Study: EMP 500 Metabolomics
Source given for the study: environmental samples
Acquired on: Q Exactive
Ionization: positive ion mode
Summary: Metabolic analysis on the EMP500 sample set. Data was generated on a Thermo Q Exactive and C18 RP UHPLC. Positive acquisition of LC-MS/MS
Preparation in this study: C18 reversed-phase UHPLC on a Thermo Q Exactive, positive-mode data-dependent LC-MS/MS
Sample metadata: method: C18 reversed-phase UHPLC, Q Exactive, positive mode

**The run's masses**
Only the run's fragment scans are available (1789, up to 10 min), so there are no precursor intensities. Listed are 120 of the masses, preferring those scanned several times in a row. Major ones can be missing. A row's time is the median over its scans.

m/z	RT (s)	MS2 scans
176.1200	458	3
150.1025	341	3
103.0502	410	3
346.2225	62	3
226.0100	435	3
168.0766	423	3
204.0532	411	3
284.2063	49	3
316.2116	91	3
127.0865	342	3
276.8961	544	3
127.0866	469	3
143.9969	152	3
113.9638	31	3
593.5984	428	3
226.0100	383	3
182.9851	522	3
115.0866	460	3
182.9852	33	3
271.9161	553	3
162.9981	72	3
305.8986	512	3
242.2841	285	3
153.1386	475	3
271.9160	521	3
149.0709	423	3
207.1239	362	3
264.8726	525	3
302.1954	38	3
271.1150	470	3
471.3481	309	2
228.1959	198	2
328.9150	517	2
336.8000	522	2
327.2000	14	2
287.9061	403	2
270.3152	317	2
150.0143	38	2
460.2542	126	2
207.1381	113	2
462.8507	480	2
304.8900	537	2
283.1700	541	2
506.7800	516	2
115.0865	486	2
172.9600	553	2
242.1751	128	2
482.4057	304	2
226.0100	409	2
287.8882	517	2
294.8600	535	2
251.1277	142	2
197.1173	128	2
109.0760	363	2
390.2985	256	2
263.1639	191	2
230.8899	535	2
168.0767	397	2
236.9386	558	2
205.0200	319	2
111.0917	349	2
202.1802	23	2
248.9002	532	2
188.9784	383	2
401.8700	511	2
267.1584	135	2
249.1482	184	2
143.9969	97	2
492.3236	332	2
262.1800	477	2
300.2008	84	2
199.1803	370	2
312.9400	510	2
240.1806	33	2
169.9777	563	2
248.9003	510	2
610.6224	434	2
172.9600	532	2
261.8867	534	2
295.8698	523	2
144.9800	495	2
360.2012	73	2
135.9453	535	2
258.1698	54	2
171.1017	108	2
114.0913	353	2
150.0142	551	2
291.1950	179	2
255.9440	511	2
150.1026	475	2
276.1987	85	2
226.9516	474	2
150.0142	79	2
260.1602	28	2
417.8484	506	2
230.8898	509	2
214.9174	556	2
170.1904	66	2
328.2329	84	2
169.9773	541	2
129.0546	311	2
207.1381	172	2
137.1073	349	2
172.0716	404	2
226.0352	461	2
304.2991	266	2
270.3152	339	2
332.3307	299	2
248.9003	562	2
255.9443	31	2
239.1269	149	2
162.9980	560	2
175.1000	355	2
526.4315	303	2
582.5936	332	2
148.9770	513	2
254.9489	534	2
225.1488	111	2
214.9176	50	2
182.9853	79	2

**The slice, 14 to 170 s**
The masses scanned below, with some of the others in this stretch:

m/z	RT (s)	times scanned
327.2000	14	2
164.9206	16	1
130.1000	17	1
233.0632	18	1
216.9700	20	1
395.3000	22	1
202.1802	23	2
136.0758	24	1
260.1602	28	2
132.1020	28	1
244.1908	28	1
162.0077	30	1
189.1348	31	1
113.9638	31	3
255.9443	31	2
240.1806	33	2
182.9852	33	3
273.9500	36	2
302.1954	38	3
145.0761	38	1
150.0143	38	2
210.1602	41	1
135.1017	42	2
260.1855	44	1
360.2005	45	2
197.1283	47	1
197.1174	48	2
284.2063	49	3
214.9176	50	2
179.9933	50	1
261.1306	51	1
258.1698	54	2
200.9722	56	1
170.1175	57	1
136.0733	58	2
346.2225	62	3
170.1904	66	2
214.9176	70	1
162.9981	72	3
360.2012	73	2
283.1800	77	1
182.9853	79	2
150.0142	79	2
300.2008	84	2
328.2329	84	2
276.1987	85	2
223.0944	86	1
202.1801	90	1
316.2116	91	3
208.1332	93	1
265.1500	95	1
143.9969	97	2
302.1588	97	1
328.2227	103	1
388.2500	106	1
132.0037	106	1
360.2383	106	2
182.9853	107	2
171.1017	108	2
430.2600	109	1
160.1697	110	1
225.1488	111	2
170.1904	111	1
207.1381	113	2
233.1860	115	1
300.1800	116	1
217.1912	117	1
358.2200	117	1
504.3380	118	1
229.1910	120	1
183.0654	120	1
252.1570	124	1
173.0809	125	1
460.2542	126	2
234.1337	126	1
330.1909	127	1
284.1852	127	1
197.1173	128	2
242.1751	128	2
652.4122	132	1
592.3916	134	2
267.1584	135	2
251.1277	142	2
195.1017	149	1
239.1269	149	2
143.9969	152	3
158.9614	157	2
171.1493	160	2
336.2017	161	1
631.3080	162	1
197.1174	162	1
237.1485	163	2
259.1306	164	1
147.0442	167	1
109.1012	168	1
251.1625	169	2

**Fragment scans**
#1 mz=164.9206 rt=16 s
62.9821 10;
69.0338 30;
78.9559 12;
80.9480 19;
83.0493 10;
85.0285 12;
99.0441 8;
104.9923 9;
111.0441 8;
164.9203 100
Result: No confident match or formula.

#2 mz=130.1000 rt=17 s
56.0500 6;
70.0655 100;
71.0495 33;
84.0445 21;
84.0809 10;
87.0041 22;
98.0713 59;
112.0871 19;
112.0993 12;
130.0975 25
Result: Likely formula C5H11N3O ([M+H]+, ion C5H12N3O+).
Peaks: 56.0500 C3H6N+ (C2H6N2O lost); 70.0655 C4H8N+ (CH4N2O lost); 71.0495 C4H7O+ (CH5N3 lost); 84.0445 C4H6NO+ (CH6N2 lost); 98.0713 C4H8N3+ (CH4O lost); 112.0871 C5H10N3+ (H2O lost); 130.0975 precursor

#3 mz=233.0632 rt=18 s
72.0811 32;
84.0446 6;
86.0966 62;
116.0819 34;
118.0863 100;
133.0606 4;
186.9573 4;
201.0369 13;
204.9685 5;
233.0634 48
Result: Losses from the precursor: CH4O to 201.0369. Fragments with one fitting formula: 84.0446 C4H6NO+.

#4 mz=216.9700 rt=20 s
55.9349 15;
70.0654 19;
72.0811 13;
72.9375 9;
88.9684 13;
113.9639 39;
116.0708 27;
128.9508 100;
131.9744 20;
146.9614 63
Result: Reads as inorganic or metal-containing ion.

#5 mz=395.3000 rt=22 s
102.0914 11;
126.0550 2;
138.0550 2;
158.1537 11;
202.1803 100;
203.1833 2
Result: Ranked ion formulas (unconfirmed): C21H39N4O3+ 0.09. Fragments with one fitting formula: 102.0914 C5H12NO+.

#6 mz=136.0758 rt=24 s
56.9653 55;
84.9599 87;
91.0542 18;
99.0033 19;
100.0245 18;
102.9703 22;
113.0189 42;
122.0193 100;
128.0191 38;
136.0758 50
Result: Tentative composition C8H10NO+. Some main peaks are unassigned, so the spectrum may be mixed.

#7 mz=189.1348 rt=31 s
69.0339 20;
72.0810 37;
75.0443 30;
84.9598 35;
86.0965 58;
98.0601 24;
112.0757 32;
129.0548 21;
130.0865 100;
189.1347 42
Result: Likely formula C7H16N4O2 ([M+H]+, ion C7H17N4O2+).
Structure candidates for C7H16N4O2 [M+H]+, most likely first: Homoarginine, N=C(N)NCCCCC(N)C(=O)O, p=9%; CN(CCCCN=C(N)N)C(=O)O (in silico), p=5%; N=C(N)NCCCCNC(=O)CO (in silico), p=3%; not listed, p=83%
Peaks: 69.0339 C4H5O+; 72.0810 C4H10N+; 75.0443 C3H7O2+; 86.0965 C5H12N+; 98.0601 C5H8NO+ (C2H9N3O lost); 112.0757 C6H10NO+ (CH7N3O lost); 130.0865 C6H12NO2+ (CH5N3 lost); 189.1347 precursor

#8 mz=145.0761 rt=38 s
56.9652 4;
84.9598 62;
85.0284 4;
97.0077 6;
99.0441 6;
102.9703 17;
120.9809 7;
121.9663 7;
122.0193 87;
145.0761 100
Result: Tentative composition C9H9N2+. Possibly formed in the source. Some main peaks are unassigned, so the spectrum may be mixed.

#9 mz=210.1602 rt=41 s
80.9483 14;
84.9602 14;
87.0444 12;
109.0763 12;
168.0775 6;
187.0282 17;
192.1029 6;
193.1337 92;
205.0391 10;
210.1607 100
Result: Tentative composition C11H20N3O+.
Peaks: 109.0763 C6H9N2+; 193.1337 C11H17N2O+ (NH3 lost); 210.1607 precursor

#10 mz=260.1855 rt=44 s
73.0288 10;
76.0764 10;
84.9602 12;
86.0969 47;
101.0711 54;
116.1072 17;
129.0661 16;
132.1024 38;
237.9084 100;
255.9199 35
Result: Tentative composition C13H26NO4+. Some main peaks are unassigned, so the spectrum may be mixed.

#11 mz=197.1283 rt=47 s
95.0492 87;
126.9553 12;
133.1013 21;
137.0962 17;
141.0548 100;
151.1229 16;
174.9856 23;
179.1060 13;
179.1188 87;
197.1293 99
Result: Likely formula C10H16N2O2 ([M+H]+, ion C10H17N2O2+).
Peaks: 95.0492 C6H7O+; 137.0962 C9H13O+ (CH4N2O lost); 151.1229 C9H15N2+ (CH2O2 lost); 179.1188 C10H15N2O+ (H2O lost); 197.1293 precursor

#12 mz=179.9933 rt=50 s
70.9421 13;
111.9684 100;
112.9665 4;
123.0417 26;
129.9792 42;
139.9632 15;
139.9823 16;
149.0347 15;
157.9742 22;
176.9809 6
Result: Reads as inorganic or metal-containing ion.

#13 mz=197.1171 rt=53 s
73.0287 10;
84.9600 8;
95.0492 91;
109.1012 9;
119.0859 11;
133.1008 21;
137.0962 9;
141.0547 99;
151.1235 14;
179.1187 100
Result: Likely formula C11H16O3 ([M+H]+, ion C11H17O3+).
Peaks: 73.0287 C3H5O2+; 95.0492 C6H7O+; 109.1012 C8H13+ (C3H4O3 lost); 119.0859 C9H11+ (C2H6O3 lost); 133.1008 C10H13+ (CH2O2 + H2O lost); 137.0962 C9H13O+ (C2H4O2 lost); 141.0547 C7H9O3+ (C4H8 lost)

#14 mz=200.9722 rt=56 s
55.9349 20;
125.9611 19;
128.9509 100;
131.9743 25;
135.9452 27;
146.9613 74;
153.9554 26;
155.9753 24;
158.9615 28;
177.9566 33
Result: Likely iron adduct ion: FeC5H7NO4+.

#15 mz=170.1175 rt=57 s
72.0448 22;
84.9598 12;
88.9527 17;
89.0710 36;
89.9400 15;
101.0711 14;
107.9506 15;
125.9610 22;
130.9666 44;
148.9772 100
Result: Tentative composition C9H16NO2+. Some main peaks are unassigned, so the spectrum may be mixed.

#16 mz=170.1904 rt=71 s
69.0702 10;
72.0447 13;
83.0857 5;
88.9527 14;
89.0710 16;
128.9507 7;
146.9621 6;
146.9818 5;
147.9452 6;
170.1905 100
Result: Tentative composition C11H24N+.

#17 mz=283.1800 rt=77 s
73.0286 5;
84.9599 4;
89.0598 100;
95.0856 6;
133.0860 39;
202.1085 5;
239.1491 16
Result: Ranked ion formulas (unconfirmed): C10H27N4O3S+ 0.14. Fragments with one fitting formula: 133.0860 C6H13O3+, 95.0856 C7H11+, 89.0598 C4H9O2+. Often a marker: 133.0860 (polyethylene glycol unit), 89.0598 (polyethylene glycol unit); isomers are possible.

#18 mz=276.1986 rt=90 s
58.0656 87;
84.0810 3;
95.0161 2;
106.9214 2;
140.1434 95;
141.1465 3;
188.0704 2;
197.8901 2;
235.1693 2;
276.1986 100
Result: Ranked ion formulas (unconfirmed): C14H30NO2S+ 0.58. Top candidate: [M+H]+ of C14H29NO2S. If C14H30NO2S+: assigned product ions: 140.1434 C9H18N+, 58.0656 C3H8N+.

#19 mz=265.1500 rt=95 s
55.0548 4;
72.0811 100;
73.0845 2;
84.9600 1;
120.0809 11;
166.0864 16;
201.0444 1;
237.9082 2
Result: Fragments with one fitting formula: 120.0809 C8H10N+, 72.0811 C4H10N+.

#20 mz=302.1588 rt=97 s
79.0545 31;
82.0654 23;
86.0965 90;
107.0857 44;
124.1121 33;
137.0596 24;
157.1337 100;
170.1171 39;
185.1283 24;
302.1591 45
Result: Losses from the precursor: C5H8O4 to 170.1171. Fragments with one fitting formula: 157.1337 C8H17N2O+, 124.1121 C8H14N+, 107.0857 C8H11+, 86.0965 C5H12N+, 82.0654 C5H8N+, 79.0545 C6H7+. Often a marker: 86.0965 (leucine or isoleucine immonium); isomers are possible.

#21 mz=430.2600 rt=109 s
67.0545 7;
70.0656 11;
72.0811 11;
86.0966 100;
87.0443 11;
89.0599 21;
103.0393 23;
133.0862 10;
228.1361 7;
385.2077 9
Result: Ranked ion formulas (unconfirmed): C25H36NO5+ 0.18. Fragments with one fitting formula: 133.0862 C6H13O3+, 103.0393 C4H7O3+, 89.0599 C4H9O2+, 87.0443 C4H7O2+, 86.0966 C5H12N+, 72.0811 C4H10N+, 70.0656 C4H8N+, 67.0545 C5H7+. Often a marker: 89.0599 (polyethylene glycol unit), 86.0966 (leucine or isoleucine immonium); isomers are possible.

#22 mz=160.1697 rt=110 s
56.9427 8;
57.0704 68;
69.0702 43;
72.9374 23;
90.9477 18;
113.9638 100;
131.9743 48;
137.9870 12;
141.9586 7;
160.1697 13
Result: Composition C9H22NO+; not identified further. Some main peaks are unassigned, so the spectrum may be mixed.

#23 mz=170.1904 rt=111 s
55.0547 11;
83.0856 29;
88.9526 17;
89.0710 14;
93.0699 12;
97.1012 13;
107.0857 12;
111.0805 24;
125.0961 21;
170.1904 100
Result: Likely formula C11H23N ([M+H]+, ion C11H24N+).

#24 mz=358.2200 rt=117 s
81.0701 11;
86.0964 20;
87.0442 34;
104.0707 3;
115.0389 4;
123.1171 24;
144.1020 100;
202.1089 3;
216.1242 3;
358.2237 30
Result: Likely formula C18H31NO6 ([M+H]+, ion C18H32NO6+).
Peaks: 81.0701 C6H9+; 86.0964 C5H12N+; 87.0442 C4H7O2+; 115.0389 C5H7O3+; 123.1171 C9H15+; 144.1020 C7H14NO2+; 358.2237 precursor

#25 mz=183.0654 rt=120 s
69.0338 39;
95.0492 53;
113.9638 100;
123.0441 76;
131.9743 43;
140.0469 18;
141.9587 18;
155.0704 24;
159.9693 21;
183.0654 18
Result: Likely formula C9H10O4 ([M+H]+, ion C9H11O4+).
Structure candidates for C9H10O4 [M+H]+, most likely first: Syringaldehyde, COc1cc(C=O)cc(OC)c1O, p=38%; not listed, p=62%
Peaks: 69.0338 C4H5O+; 95.0492 C6H7O+ (C3H4O3 lost); 123.0441 C7H7O2+ (C2H4O2 lost); 140.0469 C7H8O3+•; 155.0704 C8H11O3+ (CO lost); 183.0654 precursor

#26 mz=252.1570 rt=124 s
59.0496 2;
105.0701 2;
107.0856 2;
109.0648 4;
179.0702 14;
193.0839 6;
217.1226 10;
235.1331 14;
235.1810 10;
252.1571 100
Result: Composition C12H23NNaO3+; not identified further. This ion alone may not settle the call.

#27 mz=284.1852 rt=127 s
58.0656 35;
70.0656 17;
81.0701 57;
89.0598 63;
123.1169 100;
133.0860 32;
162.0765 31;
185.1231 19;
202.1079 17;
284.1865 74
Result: Tentative composition C15H26NO4+.
Peaks: 81.0701 C6H9+; 123.1169 C9H15+; 162.0765 C6H12NO4+; 202.1079 C9H16NO4+ (C6H10 lost); 284.1865 precursor

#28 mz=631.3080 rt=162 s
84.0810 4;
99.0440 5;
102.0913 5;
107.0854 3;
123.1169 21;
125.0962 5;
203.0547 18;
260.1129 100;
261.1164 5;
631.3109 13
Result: Fragments with one fitting formula: 125.0962 C8H13O+, 123.1169 C9H15+, 102.0913 C5H12NO+.

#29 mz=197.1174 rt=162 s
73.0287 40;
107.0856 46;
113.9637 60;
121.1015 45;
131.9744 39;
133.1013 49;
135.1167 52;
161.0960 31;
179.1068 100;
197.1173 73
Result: Tentative composition C11H17O3+.
Structure candidates for C11H16O3 [M+H]+, most likely first: Loliolide, CC1(C)CC(O)CC2(C)OC(=O)C=C12, p=10%; not listed, p=90%
Peaks: 73.0287 C3H5O2+; 107.0856 C8H11+ (C3H6O3 lost); 121.1015 C9H13+ (C2H4O3 lost); 133.1013 C10H13+ (CH2O2 + H2O lost); 135.1167 C10H15+ (CH2O3 lost); 161.0960 C11H13O+ (2 H2O lost); 179.1068 C11H15O2+ (H2O lost); 197.1173 precursor

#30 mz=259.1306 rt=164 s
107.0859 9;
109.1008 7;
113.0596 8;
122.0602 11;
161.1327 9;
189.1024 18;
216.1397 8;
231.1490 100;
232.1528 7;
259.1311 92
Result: Composition C14H20NaO3+; not identified further. This ion alone may not settle the call.

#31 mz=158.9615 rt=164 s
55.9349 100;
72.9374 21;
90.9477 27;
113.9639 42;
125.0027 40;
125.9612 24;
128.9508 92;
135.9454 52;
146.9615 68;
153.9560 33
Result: Reads as salt cluster ion.

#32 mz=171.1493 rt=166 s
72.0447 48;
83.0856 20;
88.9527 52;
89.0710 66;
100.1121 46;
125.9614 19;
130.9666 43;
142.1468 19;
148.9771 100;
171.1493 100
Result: Likely formula C9H18N2O ([M+H]+, ion C9H19N2O+).

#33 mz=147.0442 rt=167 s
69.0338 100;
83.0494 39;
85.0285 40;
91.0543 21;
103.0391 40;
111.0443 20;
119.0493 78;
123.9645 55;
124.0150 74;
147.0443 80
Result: Composition C9H7O2+; not identified further. A better scan would help confirm this.

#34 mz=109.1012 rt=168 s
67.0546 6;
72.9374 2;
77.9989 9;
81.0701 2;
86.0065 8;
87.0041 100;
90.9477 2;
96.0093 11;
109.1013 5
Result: Composition C8H13+; not identified further. A better scan would help confirm this. Some main peaks are unassigned, so the spectrum may be mixed.

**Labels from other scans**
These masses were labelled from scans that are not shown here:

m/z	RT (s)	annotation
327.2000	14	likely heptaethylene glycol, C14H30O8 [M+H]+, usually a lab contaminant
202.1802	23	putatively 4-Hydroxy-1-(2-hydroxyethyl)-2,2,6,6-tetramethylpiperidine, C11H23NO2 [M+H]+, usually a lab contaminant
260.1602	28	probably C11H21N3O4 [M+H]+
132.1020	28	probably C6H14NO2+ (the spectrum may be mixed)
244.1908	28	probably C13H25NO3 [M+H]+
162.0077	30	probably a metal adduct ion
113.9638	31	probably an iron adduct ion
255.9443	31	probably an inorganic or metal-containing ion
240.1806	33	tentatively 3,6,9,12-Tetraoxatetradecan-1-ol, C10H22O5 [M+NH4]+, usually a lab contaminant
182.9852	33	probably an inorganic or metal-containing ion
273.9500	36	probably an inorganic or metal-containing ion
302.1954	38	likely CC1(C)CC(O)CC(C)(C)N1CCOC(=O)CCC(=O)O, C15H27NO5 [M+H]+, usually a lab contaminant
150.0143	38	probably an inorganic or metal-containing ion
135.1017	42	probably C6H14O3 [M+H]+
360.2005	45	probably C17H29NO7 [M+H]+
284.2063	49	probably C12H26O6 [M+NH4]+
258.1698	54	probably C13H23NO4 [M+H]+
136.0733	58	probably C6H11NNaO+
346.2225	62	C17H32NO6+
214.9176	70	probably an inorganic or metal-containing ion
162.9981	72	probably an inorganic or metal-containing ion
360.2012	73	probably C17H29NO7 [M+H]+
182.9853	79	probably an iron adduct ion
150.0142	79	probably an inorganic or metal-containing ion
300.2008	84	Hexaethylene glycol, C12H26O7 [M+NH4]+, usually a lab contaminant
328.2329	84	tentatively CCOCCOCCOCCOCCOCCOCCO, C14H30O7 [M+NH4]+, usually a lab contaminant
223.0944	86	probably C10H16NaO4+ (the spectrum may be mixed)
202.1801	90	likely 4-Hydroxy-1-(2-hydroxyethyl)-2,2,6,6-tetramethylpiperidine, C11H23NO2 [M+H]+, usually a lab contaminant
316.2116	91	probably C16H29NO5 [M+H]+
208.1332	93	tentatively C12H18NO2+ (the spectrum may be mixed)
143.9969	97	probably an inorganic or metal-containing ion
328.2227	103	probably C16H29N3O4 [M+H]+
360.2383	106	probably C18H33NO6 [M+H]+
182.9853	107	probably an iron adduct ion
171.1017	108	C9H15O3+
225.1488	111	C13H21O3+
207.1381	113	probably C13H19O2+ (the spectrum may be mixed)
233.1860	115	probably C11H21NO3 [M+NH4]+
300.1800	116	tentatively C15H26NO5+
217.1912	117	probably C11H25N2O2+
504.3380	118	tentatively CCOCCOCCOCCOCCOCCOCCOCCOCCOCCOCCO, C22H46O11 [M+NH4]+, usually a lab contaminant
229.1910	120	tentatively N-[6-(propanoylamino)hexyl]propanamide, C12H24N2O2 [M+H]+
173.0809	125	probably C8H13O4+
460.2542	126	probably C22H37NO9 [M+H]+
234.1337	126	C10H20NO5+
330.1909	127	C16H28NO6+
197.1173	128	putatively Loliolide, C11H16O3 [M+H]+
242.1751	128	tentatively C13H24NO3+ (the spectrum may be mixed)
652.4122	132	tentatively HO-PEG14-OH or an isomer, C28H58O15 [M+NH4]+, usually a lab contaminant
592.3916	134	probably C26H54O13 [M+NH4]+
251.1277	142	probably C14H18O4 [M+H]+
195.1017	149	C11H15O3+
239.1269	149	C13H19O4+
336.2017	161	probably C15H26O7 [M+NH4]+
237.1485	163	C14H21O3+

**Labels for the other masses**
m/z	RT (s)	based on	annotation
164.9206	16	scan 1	unassigned
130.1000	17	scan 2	probably C5H11N3O [M+H]+
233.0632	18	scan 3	unassigned
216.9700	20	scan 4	probably an inorganic or metal-containing ion
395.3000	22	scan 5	unassigned
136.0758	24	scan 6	tentatively C8H10NO+ (the spectrum may be mixed)
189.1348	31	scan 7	probably C7H16N4O2 [M+H]+
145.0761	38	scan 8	tentatively C9H9N2+ (the spectrum may be mixed)
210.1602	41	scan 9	tentatively C11H20N3O+
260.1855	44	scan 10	tentatively C13H26NO4+ (the spectrum may be mixed)
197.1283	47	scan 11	probably C10H16N2O2 [M+H]+
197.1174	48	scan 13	probably C11H16O3 [M+H]+
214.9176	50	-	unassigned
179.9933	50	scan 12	probably an inorganic or metal-containing ion
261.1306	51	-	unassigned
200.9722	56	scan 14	probably an iron adduct ion
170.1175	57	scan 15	tentatively C9H16NO2+ (the spectrum may be mixed)
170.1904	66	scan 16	tentatively C11H24N+
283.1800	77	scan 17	unassigned
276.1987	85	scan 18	unassigned
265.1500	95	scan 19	unassigned
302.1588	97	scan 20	unassigned
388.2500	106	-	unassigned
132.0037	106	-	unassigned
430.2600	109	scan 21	unassigned
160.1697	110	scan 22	probably C9H22NO+ (the spectrum may be mixed)
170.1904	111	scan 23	probably C11H23N [M+H]+
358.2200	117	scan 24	probably C18H31NO6 [M+H]+
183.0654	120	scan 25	probably C9H10O4 [M+H]+
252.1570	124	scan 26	probably C12H23NNaO3+
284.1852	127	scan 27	tentatively C15H26NO4+
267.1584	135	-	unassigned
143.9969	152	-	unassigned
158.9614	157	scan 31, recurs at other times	probably a salt cluster ion (perhaps background, or a peak's tail)
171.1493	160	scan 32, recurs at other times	probably C9H18N2O [M+H]+ (perhaps background, or a peak's tail)
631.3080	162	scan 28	unassigned
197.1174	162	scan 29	tentatively C11H17O3+
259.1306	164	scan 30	probably C14H20NaO3+
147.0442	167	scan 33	probably C9H7O2+
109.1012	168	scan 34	probably C8H13+ (the spectrum may be mixed)
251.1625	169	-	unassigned